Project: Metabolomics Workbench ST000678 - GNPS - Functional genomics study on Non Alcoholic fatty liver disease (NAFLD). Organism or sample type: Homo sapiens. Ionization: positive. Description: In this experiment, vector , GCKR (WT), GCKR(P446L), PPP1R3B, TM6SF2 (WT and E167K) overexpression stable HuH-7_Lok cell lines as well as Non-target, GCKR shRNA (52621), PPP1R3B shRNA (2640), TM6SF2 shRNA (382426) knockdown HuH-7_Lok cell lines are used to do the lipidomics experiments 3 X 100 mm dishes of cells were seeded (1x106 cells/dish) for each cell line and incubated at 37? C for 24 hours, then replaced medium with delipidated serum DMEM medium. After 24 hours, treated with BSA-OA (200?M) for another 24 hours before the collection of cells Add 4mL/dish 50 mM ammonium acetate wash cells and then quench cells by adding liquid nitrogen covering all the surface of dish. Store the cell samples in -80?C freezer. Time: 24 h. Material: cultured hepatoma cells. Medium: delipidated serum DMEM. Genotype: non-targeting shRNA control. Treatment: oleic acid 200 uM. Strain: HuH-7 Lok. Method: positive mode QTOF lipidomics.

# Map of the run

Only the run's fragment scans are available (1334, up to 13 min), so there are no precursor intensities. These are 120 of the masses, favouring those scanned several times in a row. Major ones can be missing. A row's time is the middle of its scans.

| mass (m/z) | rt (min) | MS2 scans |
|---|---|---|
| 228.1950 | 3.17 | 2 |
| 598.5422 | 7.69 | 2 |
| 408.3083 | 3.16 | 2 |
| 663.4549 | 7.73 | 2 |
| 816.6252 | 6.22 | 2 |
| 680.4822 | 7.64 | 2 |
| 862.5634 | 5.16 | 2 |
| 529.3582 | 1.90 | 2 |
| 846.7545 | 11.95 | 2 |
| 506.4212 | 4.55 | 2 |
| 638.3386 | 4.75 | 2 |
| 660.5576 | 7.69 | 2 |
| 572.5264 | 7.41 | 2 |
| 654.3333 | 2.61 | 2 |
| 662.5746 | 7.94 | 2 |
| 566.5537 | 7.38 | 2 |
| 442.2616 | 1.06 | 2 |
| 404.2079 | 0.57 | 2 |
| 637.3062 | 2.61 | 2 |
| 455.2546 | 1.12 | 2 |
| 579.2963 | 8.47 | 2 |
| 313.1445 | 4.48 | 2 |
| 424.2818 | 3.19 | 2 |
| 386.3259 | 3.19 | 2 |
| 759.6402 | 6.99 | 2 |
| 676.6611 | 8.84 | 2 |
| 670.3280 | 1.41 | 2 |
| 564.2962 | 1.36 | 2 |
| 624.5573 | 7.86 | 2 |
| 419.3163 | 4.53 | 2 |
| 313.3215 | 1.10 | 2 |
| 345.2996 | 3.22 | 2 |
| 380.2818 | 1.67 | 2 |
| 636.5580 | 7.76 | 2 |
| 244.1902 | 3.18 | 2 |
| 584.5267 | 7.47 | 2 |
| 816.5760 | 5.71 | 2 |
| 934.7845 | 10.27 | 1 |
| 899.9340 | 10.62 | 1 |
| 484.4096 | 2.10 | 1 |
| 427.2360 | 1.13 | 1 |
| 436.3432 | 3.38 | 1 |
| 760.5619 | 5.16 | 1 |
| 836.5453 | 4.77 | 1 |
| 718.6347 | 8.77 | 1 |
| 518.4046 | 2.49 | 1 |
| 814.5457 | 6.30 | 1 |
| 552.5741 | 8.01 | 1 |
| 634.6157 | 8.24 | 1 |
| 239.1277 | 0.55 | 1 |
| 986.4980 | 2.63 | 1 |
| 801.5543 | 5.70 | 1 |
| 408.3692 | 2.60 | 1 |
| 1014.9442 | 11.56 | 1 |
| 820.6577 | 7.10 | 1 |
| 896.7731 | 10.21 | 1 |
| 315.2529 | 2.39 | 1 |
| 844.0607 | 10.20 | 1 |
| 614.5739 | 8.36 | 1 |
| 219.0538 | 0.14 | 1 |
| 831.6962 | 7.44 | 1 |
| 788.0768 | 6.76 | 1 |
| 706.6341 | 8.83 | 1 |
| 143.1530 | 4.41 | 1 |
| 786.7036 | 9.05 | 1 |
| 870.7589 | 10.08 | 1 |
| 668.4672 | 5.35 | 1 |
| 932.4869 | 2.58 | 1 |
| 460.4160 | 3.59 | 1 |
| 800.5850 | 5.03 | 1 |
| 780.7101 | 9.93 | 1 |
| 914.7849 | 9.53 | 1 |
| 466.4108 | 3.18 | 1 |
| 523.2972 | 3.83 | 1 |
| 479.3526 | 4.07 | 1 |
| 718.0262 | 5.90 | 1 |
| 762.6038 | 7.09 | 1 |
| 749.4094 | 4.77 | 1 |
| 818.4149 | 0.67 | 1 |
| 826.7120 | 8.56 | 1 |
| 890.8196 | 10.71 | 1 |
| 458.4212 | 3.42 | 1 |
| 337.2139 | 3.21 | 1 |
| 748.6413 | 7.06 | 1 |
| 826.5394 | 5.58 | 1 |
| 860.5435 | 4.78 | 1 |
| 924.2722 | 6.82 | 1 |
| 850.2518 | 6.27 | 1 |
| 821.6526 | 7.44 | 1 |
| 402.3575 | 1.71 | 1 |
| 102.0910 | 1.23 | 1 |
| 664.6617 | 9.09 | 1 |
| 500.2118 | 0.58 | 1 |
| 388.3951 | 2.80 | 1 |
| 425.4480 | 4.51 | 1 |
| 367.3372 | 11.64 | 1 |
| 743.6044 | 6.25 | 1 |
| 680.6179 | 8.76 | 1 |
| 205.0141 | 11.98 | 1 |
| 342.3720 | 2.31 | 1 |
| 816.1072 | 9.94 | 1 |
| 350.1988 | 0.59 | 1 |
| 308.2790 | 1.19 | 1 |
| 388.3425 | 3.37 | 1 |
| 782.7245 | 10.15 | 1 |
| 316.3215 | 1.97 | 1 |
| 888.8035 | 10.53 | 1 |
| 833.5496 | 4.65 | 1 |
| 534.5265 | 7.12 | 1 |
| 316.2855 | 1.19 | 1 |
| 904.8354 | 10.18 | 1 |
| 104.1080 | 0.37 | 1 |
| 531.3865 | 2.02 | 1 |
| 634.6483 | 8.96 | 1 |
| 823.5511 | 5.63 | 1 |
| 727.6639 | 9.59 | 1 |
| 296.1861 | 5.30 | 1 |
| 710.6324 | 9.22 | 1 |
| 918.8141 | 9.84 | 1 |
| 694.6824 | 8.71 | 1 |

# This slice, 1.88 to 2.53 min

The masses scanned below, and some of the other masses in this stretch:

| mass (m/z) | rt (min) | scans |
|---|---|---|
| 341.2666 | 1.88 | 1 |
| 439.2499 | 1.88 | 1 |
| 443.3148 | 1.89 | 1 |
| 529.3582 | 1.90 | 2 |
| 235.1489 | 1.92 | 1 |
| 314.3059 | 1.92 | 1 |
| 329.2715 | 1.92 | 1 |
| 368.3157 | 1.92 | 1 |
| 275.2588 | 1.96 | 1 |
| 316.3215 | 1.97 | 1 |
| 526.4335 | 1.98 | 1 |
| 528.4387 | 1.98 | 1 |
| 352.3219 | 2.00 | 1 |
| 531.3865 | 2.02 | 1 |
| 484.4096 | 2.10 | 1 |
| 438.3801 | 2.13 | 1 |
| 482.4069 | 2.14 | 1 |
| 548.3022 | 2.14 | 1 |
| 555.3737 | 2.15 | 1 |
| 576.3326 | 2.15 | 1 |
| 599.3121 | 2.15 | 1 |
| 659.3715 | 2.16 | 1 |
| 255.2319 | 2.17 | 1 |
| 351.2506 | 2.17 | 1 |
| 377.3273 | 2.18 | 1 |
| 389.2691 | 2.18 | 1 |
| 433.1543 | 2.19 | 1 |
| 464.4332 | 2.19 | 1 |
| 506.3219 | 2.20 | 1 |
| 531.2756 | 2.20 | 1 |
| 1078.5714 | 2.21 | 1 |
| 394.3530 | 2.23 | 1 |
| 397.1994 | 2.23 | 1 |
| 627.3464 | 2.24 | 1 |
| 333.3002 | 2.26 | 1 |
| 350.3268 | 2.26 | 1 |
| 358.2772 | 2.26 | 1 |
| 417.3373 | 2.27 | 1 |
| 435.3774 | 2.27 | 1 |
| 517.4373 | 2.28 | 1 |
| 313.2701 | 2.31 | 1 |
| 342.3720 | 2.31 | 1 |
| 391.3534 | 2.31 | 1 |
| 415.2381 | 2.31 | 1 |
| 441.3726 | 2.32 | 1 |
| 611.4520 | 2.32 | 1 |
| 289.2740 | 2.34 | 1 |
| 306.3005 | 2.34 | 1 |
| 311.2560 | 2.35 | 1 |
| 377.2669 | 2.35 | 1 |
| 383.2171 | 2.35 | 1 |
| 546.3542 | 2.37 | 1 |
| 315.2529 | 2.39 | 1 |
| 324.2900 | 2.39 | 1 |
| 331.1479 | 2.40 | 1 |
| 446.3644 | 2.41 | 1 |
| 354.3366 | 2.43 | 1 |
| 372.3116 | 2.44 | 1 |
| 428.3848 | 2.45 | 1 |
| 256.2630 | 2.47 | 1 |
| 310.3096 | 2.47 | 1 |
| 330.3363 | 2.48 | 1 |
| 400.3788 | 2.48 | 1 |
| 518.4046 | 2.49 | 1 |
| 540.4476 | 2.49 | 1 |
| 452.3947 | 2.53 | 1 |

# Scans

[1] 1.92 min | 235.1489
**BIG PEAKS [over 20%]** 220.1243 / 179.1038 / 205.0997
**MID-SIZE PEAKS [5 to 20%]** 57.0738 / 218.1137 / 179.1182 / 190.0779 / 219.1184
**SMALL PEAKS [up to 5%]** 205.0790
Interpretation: Best ion formula, uncertain: C18H19+. Confidence 0.70.
Fragment ions: 220.1243 C17H16+•; 205.0997 C16H13+ loss of C2H6

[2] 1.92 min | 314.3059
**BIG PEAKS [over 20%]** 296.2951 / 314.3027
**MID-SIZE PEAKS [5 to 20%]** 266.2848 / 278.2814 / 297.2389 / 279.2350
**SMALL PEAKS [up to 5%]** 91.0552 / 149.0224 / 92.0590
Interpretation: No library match. Tentative formulas, best first: C19H40NO2+, score 0.94. The first would be C19H39NO2 as [M+H]+. Assuming C19H40NO2+: peaks explained: 296.2951 C19H38NO+, 266.2848 C18H36N+, 91.0552 C7H7+. Mass differences fit H2O to 296.2951.

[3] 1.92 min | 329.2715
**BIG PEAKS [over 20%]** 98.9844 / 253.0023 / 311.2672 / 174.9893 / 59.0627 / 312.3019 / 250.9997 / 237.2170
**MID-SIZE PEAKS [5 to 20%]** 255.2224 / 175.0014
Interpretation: Best ion formula, uncertain: C19H37O4+. A better scan would help confirm this.

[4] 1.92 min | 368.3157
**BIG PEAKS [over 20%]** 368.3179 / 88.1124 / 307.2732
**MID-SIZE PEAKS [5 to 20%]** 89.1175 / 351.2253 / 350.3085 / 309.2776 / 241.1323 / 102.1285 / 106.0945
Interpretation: Best ion formula, uncertain: C22H42NO3+. A better scan would help confirm this.

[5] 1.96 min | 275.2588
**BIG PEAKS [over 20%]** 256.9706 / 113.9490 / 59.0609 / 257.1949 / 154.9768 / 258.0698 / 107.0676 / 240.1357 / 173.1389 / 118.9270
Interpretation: Best ion formula, uncertain: C16H35O3+. A better scan would help confirm this.

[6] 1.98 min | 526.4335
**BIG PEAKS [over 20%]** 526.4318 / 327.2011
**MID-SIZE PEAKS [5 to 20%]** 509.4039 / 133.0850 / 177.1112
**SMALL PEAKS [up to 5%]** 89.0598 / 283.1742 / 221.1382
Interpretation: Ion C27H60NO8+, likely [M+NH4]+ of C27H56O8; structure open. Confidence 0.92. Likely class: Organooxygen compounds.
Fragment ions: 526.4318 precursor; 509.4039 C27H57O8+ loss of NH3; 327.2011 C14H31O8+

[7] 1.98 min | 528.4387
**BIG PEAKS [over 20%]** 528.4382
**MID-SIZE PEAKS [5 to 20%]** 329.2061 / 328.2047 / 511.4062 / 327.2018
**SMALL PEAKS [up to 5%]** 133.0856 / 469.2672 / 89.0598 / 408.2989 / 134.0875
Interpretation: Best ion formula, uncertain: C27H60NO8+. What was isolated is the M+2 isotope of that ion.

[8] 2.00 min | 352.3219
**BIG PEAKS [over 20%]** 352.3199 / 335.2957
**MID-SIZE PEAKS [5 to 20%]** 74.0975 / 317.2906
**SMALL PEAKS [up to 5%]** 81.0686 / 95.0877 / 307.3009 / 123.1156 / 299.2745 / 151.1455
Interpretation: The ion is C22H42NO2+. A better scan would help confirm this. Confidence 0.98.
Fragment ions: 352.3199 precursor; 335.2957 C22H39O2+ loss of NH3; 307.3009 C21H39O+ loss of CH3NO; 299.2745 C22H35+ loss of 2 H2O + NH3

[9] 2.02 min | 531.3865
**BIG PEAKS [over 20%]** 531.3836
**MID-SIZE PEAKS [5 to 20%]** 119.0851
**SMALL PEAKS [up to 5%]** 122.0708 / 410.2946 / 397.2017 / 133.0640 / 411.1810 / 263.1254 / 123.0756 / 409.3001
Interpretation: Appears at about the same time as scan 6, and the two masses fit one molecule, C27H56O8, as [M+NH4]+ there and [M+Na]+ here. That would make the ion C27H56NaO8+.
Fragment ions: 531.3836 precursor; 133.0640 C9H9O+; 119.0851 C9H11+

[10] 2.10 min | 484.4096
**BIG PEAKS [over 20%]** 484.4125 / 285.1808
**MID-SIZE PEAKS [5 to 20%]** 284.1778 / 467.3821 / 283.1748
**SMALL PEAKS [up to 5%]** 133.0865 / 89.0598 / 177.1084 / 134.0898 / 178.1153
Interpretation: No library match. No formula scored well. Mass differences fit NH3 to 467.3821. Small ions: 133.0865 C6H13O3+, 89.0598 C4H9O2+. Commonly read as 133.0865 (polyethylene glycol unit), 89.0598 (polyethylene glycol unit), though other structures fit.

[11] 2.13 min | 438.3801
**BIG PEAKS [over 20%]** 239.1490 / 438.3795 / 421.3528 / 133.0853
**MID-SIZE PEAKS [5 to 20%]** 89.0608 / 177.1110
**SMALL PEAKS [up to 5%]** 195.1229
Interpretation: Ion C23H52NO6+, likely [M+NH4]+ of C23H48O6; structure open. Confidence 0.98. Likely class: Organooxygen compounds.
Structure candidates for C23H48O6 [M+NH4]+, most likely first: 2-[2-[2-[2-(2-tridecoxyethoxy)ethoxy]ethoxy]ethoxy]ethanol, CCCCCCCCCCCCCOCCOCCOCCOCCOCCO (0.20); CCCCCCCCCCCC(C)OCCOCCOCCOCCOCCO (in silico) (0.08); CC(C)CC(C)CCCC(C)CCOCCOCCOCCOCCOCCO (0.03); other (0.69)
Fragment ions: 438.3795 precursor; 421.3528 C23H49O6+ loss of NH3; 239.1490 C10H23O6+

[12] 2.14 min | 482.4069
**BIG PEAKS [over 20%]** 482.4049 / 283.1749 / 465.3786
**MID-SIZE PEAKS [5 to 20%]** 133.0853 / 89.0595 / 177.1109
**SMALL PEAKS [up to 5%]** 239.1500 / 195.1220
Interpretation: Ion C25H56NO7+, likely [M+NH4]+ of C25H52O7; structure open. Confidence 0.94.
Structure candidates for C25H52O7 [M+NH4]+, most likely first: CCCCCCCCCCCCCOCCOCCOCCOCCOCCOCCO (0.22); CCCCCCCCCCCC(C)OCCOCCOCCOCCOCCOCCO (in silico) (0.10); other (0.68)
Fragment ions: 482.4049 precursor; 465.3786 C25H53O7+ loss of NH3; 283.1749 C12H27O7+

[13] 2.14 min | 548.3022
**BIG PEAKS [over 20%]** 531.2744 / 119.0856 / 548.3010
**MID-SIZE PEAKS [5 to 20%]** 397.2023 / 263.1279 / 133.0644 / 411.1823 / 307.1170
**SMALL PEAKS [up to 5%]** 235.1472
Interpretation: Ion C33H42NO6+, likely [M+NH4]+ of C33H38O6; structure open. Confidence 0.90.
Fragment ions: 548.3010 precursor; 531.2744 C33H39O6+ loss of NH3; 411.1823 C24H27O6+; 397.2023 C24H29O5+; 307.1170 C16H19O6+; 263.1279 C15H19O4+; 133.0644 C9H9O+; 119.0856 C9H11+

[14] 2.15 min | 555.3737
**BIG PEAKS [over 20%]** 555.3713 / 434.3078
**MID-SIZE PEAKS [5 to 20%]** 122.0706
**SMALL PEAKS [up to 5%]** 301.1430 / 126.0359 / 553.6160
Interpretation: Best ion formula, uncertain: C32H51N4O2S+. Confidence 0.68.
Structure candidates for C32H51N4O2S [M]+, most likely first: CCCCCC=CCC=CCCCCCCCCCC(=O)OCCc1sc[n+](Cc2cnc(C)nc2N)c1C (in silico) (0.11); CCCCCC=CCC=CCCCCCCCCCC(=O)Nc1nc(C)ncc1C[n+]1csc(CCO)c1C (in silico) (0.04); other (0.85)
Fragment ions: 555.3713 precursor; 434.3078 C26H44NO2S+; 301.1430 C19H17N4+; 122.0706 C6H8N3+

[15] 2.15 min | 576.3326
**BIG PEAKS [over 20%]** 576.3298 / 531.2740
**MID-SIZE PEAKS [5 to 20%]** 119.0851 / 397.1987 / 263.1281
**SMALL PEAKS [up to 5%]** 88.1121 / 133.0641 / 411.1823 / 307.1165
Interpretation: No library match. Tentative formulas, best first: C35H46NO6+, score 0.28. Mass differences fit C2H7N to 531.2740. Small ions: 119.0851 C9H11+, 88.1121 C5H14N+.

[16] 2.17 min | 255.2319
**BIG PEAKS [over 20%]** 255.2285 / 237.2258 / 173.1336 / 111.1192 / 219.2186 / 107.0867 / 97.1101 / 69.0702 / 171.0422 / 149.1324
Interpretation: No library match. No formula scored well. Small ions: 69.0702 C5H9+.

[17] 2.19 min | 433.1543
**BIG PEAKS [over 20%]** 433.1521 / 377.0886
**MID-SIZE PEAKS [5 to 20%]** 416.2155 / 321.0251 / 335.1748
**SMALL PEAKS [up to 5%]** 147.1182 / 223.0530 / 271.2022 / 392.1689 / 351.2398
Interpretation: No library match. No formula scored well. Mass differences fit C4H8 to 377.0886, H3PO4 to 335.1748.

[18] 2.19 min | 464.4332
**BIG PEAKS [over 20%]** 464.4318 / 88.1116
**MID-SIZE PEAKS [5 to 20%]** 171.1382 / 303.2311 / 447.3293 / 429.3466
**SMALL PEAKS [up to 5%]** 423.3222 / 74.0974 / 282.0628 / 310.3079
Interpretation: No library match. No formula scored well. Small ions: 171.1382 C10H19O2+, 88.1116 C5H14N+, 74.0974 C4H12N+.

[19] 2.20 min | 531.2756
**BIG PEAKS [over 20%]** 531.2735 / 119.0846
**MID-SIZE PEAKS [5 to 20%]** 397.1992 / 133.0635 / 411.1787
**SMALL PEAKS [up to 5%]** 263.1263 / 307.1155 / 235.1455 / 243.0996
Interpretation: Elutes with scan 13, and the two masses fit one molecule, C33H38O6, as [M+NH4]+ there and [M+H]+ here. That would make the ion C33H39O6+.
Fragment ions: 531.2735 precursor; 411.1787 C24H27O6+; 397.1992 C24H29O5+; 307.1155 C16H19O6+; 263.1263 C15H19O4+; 119.0846 C9H11+

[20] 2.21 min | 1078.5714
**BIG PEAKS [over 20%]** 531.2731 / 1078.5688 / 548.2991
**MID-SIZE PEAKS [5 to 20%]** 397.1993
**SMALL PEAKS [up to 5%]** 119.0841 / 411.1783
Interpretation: Comes out with scan 13, and the two masses fit one molecule, C33H38O6, as [M+NH4]+ there and [2M+NH4]+ here. The ion is then C66H80NO12+.

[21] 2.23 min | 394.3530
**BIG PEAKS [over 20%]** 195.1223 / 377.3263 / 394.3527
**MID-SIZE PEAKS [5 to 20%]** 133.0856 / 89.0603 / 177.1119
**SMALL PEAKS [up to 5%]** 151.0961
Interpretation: Ion C21H48NO5+, likely [M+NH4]+ of C21H44O5; structure open. Confidence 0.95.
Structure candidates for C21H44O5 [M+NH4]+, most likely first: 2-[2-[2-(2-tridecoxyethoxy)ethoxy]ethoxy]ethanol, CCCCCCCCCCCCCOCCOCCOCCOCCO (0.26); 2-[2-[2-[2-(11-methyldodecoxy)ethoxy]ethoxy]ethoxy]ethanol, CC(C)CCCCCCCCCCOCCOCCOCCOCCO (0.03); other (0.71)
Fragment ions: 394.3527 precursor; 377.3263 C21H45O5+ loss of NH3; 195.1223 C8H19O5+

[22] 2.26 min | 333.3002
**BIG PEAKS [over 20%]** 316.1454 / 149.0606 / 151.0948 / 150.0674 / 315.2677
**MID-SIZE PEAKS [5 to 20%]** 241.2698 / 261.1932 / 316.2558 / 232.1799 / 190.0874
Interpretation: The ion is C19H41O4+. Another ion of the same compound would help confirm this.

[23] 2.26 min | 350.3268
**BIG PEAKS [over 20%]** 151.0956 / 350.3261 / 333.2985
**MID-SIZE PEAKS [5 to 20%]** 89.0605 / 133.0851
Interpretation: [M+NH4]+ of C19H40O4; a weak lead is 2-[2-(2-tridecoxyethoxy)ethoxy]ethanol, CCCCCCCCCCCCCOCCOCCOCCO or something close to it. Confidence 0.51. Likely class: Organooxygen compounds.
Fragment ions: 350.3261 precursor; 333.2985 C19H41O4+ loss of NH3; 151.0956 C6H15O4+

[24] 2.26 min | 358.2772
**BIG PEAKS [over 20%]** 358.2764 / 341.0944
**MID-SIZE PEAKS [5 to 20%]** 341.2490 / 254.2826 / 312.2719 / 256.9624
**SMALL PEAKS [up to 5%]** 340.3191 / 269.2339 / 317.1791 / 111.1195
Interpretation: Best ion formula, uncertain: C20H40NO2S+.

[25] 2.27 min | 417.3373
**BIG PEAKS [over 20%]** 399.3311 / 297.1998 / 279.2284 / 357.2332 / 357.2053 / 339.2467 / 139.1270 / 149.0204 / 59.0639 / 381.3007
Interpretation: Ion C27H45O3+, likely [M+H]+ of C27H44O3; structure open.

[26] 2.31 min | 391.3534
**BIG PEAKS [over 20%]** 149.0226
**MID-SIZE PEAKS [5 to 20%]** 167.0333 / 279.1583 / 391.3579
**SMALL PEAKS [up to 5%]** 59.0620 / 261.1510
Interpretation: The ion is C21H47N2O4+. Another ion of the same compound would help confirm this.

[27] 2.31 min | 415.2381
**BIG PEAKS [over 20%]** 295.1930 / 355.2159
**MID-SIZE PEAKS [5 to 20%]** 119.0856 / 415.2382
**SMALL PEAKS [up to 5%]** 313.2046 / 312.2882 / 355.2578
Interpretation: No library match. Tentative formulas, best first: C19H35N4O4S+, score 0.09. Mass differences fit C2H4O2 to 355.2159. Small ions: 119.0856 C9H11+.

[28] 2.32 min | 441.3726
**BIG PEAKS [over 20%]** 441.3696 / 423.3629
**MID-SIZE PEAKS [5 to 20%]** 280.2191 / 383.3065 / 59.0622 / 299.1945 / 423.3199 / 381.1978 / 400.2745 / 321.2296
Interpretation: The ion is C30H49O2+.

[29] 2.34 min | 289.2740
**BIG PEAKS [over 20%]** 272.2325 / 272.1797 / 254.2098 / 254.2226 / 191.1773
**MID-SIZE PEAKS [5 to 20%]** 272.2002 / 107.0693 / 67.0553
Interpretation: The ion is C17H37O3+. A better scan would help confirm this.

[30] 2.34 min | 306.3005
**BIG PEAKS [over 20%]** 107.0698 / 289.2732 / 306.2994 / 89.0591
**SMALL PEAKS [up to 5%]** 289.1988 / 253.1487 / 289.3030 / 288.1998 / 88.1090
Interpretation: Ion C17H40NO3+, likely [M+NH4]+ of C17H36O3; structure open. Confidence 0.94. Likely class: Organooxygen compounds.
Structure candidates for C17H36O3 [M+NH4]+, most likely first: 2-(2-tridecoxyethoxy)ethanol, CCCCCCCCCCCCCOCCOCCO (0.44); 2-[2-(11-methyldodecoxy)ethoxy]ethanol, CC(C)CCCCCCCCCCOCCOCCO (0.03); other (0.53)
Fragment ions: 306.2994 precursor; 289.2732 C17H37O3+ loss of NH3; 107.0698 C4H11O3+

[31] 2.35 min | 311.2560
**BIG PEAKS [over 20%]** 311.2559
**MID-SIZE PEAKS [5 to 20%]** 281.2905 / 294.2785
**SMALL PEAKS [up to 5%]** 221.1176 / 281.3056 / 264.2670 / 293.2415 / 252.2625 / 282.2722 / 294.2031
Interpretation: Comes out with scan 30, and the two masses fit one molecule, C17H36O3, as [M+NH4]+ there and [M+Na]+ here. So this ion is probably C17H36NaO3+.

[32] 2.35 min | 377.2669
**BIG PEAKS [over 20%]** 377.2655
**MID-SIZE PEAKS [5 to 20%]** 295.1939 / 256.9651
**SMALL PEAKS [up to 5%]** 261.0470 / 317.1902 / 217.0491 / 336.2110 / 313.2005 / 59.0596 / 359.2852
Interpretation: The ion is C21H38NaO4+. Another ion of the same compound would help confirm this.

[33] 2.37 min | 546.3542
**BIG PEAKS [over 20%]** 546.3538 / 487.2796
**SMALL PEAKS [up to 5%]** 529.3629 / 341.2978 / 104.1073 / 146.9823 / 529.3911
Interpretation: A weak lead: LPC 18:0, C26H54NO7P, [M+Na]+. Confidence 0.68.
Fragment ions: 546.3538 precursor; 487.2796 C23H45NaO7P+ loss of C3H9N; 146.9823 C2H5NaO4P+; 104.1073 C5H14NO+

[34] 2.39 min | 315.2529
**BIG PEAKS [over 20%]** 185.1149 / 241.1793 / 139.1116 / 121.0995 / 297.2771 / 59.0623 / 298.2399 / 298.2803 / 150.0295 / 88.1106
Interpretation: The ion is C18H35O4+.

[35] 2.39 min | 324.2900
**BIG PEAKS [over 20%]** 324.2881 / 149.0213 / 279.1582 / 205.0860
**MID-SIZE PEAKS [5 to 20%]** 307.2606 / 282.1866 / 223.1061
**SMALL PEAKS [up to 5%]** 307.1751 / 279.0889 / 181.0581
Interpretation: Best ion formula, uncertain: C20H38NO2+. This spectrum alone may not be enough to confirm it.

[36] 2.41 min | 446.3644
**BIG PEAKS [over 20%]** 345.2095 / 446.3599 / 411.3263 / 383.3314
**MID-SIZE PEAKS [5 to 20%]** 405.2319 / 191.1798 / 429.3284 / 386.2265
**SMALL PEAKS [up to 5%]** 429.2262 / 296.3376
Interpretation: Best ion formula, uncertain: C28H48NO3+. A better scan would help confirm this. Confidence 0.66.
Structure candidates for C28H44O3 [M+NH4]+, most likely first: CC1CCC2(C(=O)O)CCC3C(=CCC4C3(C)CCC3C(C)(C)C(O)CCC34C)C2C1 (0.17); CC1CCCC2(C(=O)O)CCC3C(=CCC4C3(C)CCC3C(C)(C)C(O)CCC34C)C12 (0.07); other (0.76)
Fragment ions: 446.3599 precursor; 411.3263 C28H43O2+ loss of H2O + NH3; 383.3314 C27H43O+ loss of CH5NO2; 191.1798 C14H23+

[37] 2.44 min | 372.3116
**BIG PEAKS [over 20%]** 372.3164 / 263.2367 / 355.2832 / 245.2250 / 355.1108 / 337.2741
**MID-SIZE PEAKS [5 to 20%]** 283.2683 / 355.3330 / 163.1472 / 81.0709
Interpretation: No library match. Tentative formulas, best first: C21H42NO4+, score 0.94. Assuming C21H42NO4+: assigned product ions: 355.2832 C21H39O4+, 337.2741 C21H37O3+, 263.2367 C18H31O+, 245.2250 C18H29+, 163.1472 C12H19+. Mass differences fit NH3 to 355.2832, H2O + NH3 to 337.2741.

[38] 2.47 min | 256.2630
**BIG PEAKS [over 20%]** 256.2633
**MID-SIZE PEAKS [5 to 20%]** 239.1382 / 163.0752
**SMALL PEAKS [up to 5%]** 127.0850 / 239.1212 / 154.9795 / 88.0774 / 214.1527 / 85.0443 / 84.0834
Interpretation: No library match. No formula scored well.

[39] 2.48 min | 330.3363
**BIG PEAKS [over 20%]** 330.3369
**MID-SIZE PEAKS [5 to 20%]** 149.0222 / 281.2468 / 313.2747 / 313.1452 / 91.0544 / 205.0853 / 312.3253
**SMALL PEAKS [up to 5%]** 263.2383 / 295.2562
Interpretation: Best ion formula, uncertain: C20H44NO2+.

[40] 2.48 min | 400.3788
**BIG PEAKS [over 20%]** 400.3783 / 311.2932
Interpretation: Best ion formula, uncertain: C24H50NO3+. Confidence 0.72.
Structure candidates for C24H50NO3 [M]+, most likely first: 2-hydroxyethyl-dimethyl-(2-octadecanoyloxyethyl)azanium, CCCCCCCCCCCCCCCCCC(=O)OCC[N+](C)(C)CCO (0.14); other (0.86)
Fragment ions: 400.3783 precursor; 311.2932 C20H39O2+ loss of C4H11NO

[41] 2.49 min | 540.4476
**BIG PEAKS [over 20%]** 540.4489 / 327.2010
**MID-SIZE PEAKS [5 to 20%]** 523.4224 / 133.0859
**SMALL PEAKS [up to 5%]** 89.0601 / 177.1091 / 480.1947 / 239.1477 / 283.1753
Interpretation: Ion C28H62NO8+, likely [M+NH4]+ of C28H58O8; structure open. Confidence 0.86.
Structure candidates for C28H58O8 [M+NH4]+, most likely first: CCCCCCCCCCCCCCOCCOCCOCCOCCOCCOCCOCCO (0.26); CCCCCCCCCCCCC(C)OCCOCCOCCOCCOCCOCCOCCO (in silico) (0.06); other (0.68)
Fragment ions: 540.4489 precursor; 523.4224 C28H59O8+ loss of NH3; 327.2010 C14H31O8+; 283.1753 C12H27O7+; 239.1477 C10H23O6+

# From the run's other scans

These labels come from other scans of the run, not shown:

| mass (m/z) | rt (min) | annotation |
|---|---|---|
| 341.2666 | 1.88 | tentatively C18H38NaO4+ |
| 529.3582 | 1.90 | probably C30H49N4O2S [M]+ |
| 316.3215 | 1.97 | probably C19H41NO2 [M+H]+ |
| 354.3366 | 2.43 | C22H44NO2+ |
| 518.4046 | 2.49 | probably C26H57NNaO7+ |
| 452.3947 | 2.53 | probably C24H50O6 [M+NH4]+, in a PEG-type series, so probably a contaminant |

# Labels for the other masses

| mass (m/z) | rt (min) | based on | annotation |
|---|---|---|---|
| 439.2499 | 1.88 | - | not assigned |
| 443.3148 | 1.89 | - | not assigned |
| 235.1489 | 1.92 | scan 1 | tentatively C18H19+ |
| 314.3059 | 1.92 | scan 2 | not assigned |
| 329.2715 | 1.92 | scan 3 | tentatively C19H37O4+ |
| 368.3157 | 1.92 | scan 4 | tentatively C22H42NO3+ |
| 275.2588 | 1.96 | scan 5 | tentatively C16H35O3+ |
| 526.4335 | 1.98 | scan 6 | probably C27H56O8 [M+NH4]+, in a PEG-type series, so probably a contaminant |
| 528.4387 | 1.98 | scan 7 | perhaps an isotope peak of C27H60NO8+ |
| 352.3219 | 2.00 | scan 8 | probably C22H42NO2+ |
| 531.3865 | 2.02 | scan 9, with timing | probably [M+Na]+ of the molecule that gives 526.4335 (C27H56O8), in a PEG-type series, so probably a contaminant |
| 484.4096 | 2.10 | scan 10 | not assigned |
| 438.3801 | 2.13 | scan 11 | probably C23H48O6 [M+NH4]+, in a PEG-type series, so probably a contaminant |
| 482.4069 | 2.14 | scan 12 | probably C25H52O7 [M+NH4]+, in a PEG-type series, so probably a contaminant |
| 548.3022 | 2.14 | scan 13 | probably C33H38O6 [M+NH4]+ |
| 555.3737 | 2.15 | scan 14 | tentatively C32H51N4O2S+ |
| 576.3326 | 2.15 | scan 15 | not assigned |
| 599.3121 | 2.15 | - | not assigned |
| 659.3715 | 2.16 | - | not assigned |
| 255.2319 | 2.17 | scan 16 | not assigned |
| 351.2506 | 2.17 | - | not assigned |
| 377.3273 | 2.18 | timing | probably [M+H]+ of the molecule that gives 394.3530 (C21H44O5), in a PEG-type series, so probably a contaminant |
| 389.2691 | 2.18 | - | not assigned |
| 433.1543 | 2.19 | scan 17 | not assigned |
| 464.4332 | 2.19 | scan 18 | not assigned |
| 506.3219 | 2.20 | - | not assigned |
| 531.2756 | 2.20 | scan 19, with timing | probably [M+H]+ of the molecule that gives 548.3022 (C33H38O6) |
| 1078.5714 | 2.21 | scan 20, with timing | probably [2M+NH4]+ of the molecule that gives 548.3022 (C33H38O6) |
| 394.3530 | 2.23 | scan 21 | probably C21H44O5 [M+NH4]+, in a PEG-type series, so probably a contaminant |
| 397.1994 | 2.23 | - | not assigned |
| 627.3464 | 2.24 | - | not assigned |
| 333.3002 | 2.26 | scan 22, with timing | probably [M+H]+ of the molecule that gives 350.3268 (tentatively 2-[2-(2-tridecoxyethoxy)ethoxy]ethanol or an isomer), usually a lab contaminant |
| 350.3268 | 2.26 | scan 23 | tentatively 2-[2-(2-tridecoxyethoxy)ethoxy]ethanol or an isomer, C19H40O4 [M+NH4]+, usually a lab contaminant |
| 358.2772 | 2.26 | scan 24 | tentatively C20H40NO2S+ |
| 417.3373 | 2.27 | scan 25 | probably C27H44O3 [M+H]+ |
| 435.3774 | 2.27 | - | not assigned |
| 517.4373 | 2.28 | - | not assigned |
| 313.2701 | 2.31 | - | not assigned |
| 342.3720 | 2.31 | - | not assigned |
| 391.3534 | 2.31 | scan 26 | probably C21H47N2O4+ |
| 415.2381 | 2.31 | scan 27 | not assigned |
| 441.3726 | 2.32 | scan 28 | probably C30H49O2+ |
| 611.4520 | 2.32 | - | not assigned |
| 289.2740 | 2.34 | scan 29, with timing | probably [M+H]+ of the molecule that gives 306.3005 (C17H36O3), in a PEG-type series, so probably a contaminant |
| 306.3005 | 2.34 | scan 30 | probably C17H36O3 [M+NH4]+, in a PEG-type series, so probably a contaminant |
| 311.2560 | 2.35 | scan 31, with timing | probably [M+Na]+ of the molecule that gives 306.3005 (C17H36O3), in a PEG-type series, so probably a contaminant |
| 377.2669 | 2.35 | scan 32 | probably C21H38NaO4+ |
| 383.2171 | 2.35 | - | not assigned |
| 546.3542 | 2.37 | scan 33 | tentatively LPC 18:0, C26H54NO7P [M+Na]+ |
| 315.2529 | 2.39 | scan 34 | probably C18H35O4+ |
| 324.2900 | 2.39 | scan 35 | tentatively C20H38NO2+ |
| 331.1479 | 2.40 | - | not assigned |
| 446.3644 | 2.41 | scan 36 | tentatively C28H48NO3+ |
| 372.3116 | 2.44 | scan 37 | not assigned |
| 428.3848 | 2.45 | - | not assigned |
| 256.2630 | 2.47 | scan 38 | not assigned |
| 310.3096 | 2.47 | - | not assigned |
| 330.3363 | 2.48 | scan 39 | tentatively C20H44NO2+ |
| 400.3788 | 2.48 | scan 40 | tentatively C24H50NO3+ |
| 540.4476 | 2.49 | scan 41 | probably C28H58O8 [M+NH4]+, in a PEG-type series, so probably a contaminant |

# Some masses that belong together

- At 1.98 min, 2 masses probably come from one molecule, C27H56O8, in a PEG-type series, so probably a contaminant: 526.4335 [M+NH4]+ and 531.3865 [M+Na]+.
- At 2.14 min, 3 masses probably come from one molecule, C33H38O6: 548.3022 [M+NH4]+, 531.2756 [M+H]+ and 1078.5714 [2M+NH4]+.
- At 2.23 min, 2 masses probably come from one molecule, C21H44O5, in a PEG-type series, so probably a contaminant: 394.3530 [M+NH4]+ and 377.3273 [M+H]+.
- At 2.26 min, 2 masses probably come from one molecule, tentatively 2-[2-(2-tridecoxyethoxy)ethoxy]ethanol or an isomer (C19H40O4), usually a lab contaminant: 350.3268 [M+NH4]+ and 333.3002 [M+H]+.
- At 2.34 min, 3 masses probably come from one molecule, C17H36O3, in a PEG-type series, so probably a contaminant: 306.3005 [M+NH4]+, 289.2740 [M+H]+ and 311.2560 [M+Na]+.